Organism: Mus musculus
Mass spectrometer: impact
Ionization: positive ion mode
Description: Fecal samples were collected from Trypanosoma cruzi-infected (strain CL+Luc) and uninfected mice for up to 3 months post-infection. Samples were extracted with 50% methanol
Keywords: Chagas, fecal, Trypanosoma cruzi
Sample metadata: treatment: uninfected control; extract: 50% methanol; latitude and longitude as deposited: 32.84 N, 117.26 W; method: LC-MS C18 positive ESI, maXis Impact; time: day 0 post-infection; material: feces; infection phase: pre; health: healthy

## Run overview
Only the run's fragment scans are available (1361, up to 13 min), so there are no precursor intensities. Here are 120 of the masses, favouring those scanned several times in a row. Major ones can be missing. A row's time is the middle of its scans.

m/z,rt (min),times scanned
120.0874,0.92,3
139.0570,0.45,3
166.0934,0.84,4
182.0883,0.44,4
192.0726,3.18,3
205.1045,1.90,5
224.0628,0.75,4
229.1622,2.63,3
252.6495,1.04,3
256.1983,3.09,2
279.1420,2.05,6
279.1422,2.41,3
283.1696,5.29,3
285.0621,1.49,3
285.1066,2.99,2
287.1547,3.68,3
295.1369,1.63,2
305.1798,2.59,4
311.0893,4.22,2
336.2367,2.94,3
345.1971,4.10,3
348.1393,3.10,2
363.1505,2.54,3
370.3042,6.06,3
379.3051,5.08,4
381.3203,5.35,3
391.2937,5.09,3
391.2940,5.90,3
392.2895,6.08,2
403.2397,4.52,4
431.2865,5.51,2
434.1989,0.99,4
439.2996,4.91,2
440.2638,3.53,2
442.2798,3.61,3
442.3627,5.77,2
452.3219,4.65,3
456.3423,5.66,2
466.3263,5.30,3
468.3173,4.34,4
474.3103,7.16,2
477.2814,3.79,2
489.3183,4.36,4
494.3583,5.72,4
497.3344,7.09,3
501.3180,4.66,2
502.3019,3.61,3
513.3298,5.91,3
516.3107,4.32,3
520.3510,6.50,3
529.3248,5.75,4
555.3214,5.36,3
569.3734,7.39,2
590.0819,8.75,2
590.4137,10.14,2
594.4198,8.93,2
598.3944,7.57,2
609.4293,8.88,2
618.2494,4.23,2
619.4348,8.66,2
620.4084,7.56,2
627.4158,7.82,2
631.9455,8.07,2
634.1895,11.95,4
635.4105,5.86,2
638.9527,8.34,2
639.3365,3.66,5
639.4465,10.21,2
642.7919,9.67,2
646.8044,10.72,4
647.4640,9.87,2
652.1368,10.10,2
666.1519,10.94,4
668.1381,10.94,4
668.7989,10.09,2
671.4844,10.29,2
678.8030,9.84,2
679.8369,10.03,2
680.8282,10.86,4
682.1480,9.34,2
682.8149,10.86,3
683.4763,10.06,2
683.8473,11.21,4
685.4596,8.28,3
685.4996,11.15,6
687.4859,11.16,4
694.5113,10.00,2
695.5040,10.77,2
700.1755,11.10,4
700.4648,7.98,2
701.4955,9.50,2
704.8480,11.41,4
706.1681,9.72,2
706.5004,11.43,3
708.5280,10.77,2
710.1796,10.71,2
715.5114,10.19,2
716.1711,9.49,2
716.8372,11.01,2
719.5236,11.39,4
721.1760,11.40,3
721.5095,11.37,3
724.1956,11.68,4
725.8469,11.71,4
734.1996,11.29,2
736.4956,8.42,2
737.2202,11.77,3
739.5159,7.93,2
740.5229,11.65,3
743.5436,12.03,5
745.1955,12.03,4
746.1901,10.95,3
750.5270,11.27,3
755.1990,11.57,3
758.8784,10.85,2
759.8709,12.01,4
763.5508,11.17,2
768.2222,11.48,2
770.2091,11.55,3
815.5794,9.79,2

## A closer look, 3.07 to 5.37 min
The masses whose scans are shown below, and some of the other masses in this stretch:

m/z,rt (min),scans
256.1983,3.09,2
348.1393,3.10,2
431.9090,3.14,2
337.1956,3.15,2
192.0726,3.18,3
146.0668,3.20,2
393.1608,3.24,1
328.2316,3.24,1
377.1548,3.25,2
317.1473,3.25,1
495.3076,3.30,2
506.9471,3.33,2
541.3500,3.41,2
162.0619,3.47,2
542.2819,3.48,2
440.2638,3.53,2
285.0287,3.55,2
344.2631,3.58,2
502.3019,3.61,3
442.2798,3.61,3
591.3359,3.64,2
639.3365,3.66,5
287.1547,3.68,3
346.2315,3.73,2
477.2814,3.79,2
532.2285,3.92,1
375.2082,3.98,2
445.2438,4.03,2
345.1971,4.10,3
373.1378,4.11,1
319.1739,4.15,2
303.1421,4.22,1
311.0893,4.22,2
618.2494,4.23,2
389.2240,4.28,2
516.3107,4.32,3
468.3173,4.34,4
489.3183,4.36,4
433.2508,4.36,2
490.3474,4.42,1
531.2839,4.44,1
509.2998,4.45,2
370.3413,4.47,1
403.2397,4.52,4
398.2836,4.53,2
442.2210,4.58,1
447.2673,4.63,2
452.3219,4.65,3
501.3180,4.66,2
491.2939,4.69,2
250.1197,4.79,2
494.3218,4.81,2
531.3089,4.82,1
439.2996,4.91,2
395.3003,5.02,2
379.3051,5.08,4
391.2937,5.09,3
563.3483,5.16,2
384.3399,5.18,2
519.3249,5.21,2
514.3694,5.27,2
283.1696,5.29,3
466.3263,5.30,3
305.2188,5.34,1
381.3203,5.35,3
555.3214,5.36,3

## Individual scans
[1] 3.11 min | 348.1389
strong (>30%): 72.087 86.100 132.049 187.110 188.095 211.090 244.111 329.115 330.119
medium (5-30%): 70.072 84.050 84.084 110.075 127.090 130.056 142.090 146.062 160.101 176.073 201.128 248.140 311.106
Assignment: Reads as calcium adduct ion (CaC13H28N2O4S+).

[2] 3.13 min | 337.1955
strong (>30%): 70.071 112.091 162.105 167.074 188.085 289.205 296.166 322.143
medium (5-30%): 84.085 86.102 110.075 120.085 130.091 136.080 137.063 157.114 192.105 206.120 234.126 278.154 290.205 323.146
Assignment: Reads as calcium adduct ion (CaC14H35NO3S+).

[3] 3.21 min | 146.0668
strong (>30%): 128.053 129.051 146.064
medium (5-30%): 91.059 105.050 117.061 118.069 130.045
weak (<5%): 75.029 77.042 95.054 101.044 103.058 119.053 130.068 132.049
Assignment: Likely formula C6H11NOS ([M+H]+, ion C6H12NOS+).
Peak formulas, by exact mass: 146.064 precursor; 128.053 C6H10NS+ (loss of H2O); 118.069 C5H12NS+ (loss of CO); 91.059 C4H11S+ (loss of C2HNO)

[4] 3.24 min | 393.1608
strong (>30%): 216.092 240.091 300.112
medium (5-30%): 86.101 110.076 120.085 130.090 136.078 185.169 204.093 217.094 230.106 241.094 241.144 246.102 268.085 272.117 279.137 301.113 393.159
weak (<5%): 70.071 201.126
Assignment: Ranked ion formulas (unconfirmed): C18H25N4O4S+, score 0.19. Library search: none.

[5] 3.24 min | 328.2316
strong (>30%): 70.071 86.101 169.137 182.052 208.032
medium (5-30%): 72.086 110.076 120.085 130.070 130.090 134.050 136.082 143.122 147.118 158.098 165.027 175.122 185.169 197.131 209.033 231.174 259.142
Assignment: No formula scored well. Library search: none.

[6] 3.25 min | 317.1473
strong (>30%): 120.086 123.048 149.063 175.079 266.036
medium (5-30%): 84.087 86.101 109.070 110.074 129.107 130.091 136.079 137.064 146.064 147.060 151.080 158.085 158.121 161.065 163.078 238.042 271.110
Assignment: Ion formula probably C15H22N2NaO4+. Another ion of the same compound would help confirm this. Much of the strong signal is not assigned to this ion.

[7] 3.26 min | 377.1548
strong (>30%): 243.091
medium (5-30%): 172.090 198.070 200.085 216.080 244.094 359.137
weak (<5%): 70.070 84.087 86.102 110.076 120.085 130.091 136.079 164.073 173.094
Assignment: Ranked ion formulas (unconfirmed): C19H25N2O4S+, score 0.21. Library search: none.

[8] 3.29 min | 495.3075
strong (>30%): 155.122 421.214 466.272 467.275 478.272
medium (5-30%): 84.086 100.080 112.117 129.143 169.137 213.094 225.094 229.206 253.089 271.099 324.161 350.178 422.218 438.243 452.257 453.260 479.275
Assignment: Ranked ion formulas (unconfirmed): C26H43N2O7+, score 0.10. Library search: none.

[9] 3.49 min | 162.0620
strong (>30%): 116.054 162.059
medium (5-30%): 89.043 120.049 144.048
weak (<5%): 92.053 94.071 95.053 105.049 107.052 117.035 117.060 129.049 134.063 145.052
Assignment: Likely formula C6H11NO2S ([M+H]+, ion C6H12NO2S+).
Peak formulas, by exact mass: 162.059 precursor; 144.048 C6H10NOS+ (loss of H2O); 134.063 C5H12NOS+ (loss of CO); 120.049 C4H10NOS+ (loss of C2H2O); 116.054 C5H10NS+ (loss of CH2O2); 92.053 C3H10NS+ (loss of C3H2O2); 89.043 C4H9S+ (loss of C2H3NO2)

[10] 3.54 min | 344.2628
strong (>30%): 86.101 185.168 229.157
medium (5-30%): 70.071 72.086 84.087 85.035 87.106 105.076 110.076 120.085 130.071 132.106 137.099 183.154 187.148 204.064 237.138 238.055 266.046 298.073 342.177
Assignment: No formula scored well. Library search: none.

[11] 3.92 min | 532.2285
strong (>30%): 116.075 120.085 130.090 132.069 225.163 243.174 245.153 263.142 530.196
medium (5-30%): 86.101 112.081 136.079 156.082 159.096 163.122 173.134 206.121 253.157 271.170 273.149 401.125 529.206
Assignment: Ranked ion formulas (unconfirmed): C28H33F3N3O2S+, score 0.36. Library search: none.

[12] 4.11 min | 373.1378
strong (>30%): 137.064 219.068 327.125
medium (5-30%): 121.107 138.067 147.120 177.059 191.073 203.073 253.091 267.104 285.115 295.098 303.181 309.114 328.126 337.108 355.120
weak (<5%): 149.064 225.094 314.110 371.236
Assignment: Reads as calcium adduct ion (CaC12H29O10+).

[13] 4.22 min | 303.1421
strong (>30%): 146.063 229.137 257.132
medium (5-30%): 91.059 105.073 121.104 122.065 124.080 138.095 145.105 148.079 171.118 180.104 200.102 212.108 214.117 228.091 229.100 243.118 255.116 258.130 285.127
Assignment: No formula scored well. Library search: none.

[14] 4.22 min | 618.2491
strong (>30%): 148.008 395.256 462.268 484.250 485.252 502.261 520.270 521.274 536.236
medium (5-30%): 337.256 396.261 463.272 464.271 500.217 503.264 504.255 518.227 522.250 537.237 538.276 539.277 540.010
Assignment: Ion formula probably C26H46NNaO10PS+.
Possible structures for C26H46NO10PS [M+Na]+ (probability): 15% CC(CCC(=O)NCCS(=O)(=O)O)C1CCC2C3C(O)CC4CC(OP(=O)(O)O)CCC4(C)C3CC(O)C12C; 85% other
Peak formulas, by exact mass: 148.008 C4H6NO3S+

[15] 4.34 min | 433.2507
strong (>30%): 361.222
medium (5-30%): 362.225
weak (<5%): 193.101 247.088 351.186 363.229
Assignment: Ranked ion formulas (unconfirmed): C27H33N2O3+, score 0.49. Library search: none.

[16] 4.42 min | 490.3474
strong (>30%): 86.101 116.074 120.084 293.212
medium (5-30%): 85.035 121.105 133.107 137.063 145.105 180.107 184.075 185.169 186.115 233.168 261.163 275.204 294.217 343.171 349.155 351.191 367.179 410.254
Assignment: No formula scored well. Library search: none.

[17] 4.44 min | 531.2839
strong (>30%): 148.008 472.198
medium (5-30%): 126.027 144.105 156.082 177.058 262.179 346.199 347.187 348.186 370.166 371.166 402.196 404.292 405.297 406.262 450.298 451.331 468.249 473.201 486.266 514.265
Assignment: Mass differences fit CH3NO to 486.266. No formula scored well. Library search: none.

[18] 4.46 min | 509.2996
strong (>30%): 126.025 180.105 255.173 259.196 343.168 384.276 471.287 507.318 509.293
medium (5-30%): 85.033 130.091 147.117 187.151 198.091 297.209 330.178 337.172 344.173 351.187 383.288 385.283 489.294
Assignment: Mass differences fit HF to 489.294. No formula scored well. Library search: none.

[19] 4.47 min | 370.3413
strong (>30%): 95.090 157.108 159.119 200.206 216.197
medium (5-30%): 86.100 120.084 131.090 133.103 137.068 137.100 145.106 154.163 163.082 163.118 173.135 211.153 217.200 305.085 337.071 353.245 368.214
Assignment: No formula scored well. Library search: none.

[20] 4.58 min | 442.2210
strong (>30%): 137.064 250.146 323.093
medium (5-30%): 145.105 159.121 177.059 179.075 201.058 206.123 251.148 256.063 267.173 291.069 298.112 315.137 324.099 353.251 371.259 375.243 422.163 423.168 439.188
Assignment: Ion C19H30F2N7OS+; neutral C19H29F2N7OS, RDBE 8; structure open.
Peak formulas, by exact mass: 353.251 C17H30FN6O+ (loss of C2FNS); 256.063 C12H12F2NOS+ (loss of C7H18N6); 206.123 C7H14F2N5+; 159.121 C9H19S+; 145.105 C8H17S+

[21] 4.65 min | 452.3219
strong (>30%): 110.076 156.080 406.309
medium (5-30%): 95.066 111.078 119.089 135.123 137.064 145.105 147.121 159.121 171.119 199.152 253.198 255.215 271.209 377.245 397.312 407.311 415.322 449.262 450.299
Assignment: No formula scored well. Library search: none.

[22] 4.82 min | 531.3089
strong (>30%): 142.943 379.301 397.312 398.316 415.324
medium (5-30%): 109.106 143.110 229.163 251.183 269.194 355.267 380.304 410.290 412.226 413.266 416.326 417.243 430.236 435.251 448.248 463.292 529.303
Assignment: Ion formula probably C27H48O8P+. Much of the strong signal is not assigned to this ion.

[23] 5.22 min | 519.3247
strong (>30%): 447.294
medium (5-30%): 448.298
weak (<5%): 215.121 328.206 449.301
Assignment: Ranked ion formulas (unconfirmed): C32H43N2O4+, score 0.21. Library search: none.

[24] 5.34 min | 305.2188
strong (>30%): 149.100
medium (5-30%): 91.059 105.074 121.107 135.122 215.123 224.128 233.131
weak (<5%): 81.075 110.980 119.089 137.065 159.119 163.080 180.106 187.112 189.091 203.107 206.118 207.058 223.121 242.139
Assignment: Ranked ion formulas (unconfirmed): C16H33O3S+, score 0.08. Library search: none.

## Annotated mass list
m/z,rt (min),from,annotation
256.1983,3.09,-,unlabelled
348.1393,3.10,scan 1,probably a calcium adduct ion
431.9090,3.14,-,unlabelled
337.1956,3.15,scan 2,probably a calcium adduct ion
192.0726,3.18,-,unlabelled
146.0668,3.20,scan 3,probably C6H11NOS [M+H]+
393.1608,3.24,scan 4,unlabelled
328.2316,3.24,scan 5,unlabelled
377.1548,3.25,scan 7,unlabelled
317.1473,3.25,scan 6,tentatively C15H22N2NaO4+ (the spectrum may be mixed)
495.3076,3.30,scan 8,unlabelled
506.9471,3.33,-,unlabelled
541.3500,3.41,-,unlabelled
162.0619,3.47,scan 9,probably C6H11NO2S [M+H]+
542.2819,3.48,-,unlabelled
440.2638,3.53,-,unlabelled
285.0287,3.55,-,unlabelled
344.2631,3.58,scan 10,unlabelled
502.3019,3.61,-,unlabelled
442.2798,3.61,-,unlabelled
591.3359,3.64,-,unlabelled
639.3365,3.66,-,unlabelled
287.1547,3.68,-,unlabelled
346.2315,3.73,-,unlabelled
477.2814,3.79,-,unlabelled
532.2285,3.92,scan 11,unlabelled
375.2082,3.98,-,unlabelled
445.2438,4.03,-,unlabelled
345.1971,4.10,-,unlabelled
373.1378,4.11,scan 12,probably a calcium adduct ion
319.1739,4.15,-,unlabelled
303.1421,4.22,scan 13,unlabelled
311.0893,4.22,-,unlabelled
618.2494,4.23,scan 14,tentatively C26H46NNaO10PS+
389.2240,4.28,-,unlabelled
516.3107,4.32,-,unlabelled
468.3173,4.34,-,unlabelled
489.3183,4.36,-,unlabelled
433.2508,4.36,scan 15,unlabelled
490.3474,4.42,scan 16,unlabelled
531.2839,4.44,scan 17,unlabelled
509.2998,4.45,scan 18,unlabelled
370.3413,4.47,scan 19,unlabelled
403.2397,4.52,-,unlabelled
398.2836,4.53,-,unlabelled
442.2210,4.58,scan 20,C19H30F2N7OS+
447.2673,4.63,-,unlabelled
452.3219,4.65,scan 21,unlabelled
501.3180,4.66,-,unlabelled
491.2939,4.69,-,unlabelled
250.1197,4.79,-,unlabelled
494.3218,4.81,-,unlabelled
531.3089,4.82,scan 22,tentatively C27H48O8P+ (the spectrum may be mixed)
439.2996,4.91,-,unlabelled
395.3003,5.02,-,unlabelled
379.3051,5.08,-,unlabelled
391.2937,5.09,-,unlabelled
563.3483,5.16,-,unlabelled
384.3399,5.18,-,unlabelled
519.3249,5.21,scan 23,unlabelled
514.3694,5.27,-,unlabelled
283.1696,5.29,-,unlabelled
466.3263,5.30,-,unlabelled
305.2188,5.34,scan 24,unlabelled
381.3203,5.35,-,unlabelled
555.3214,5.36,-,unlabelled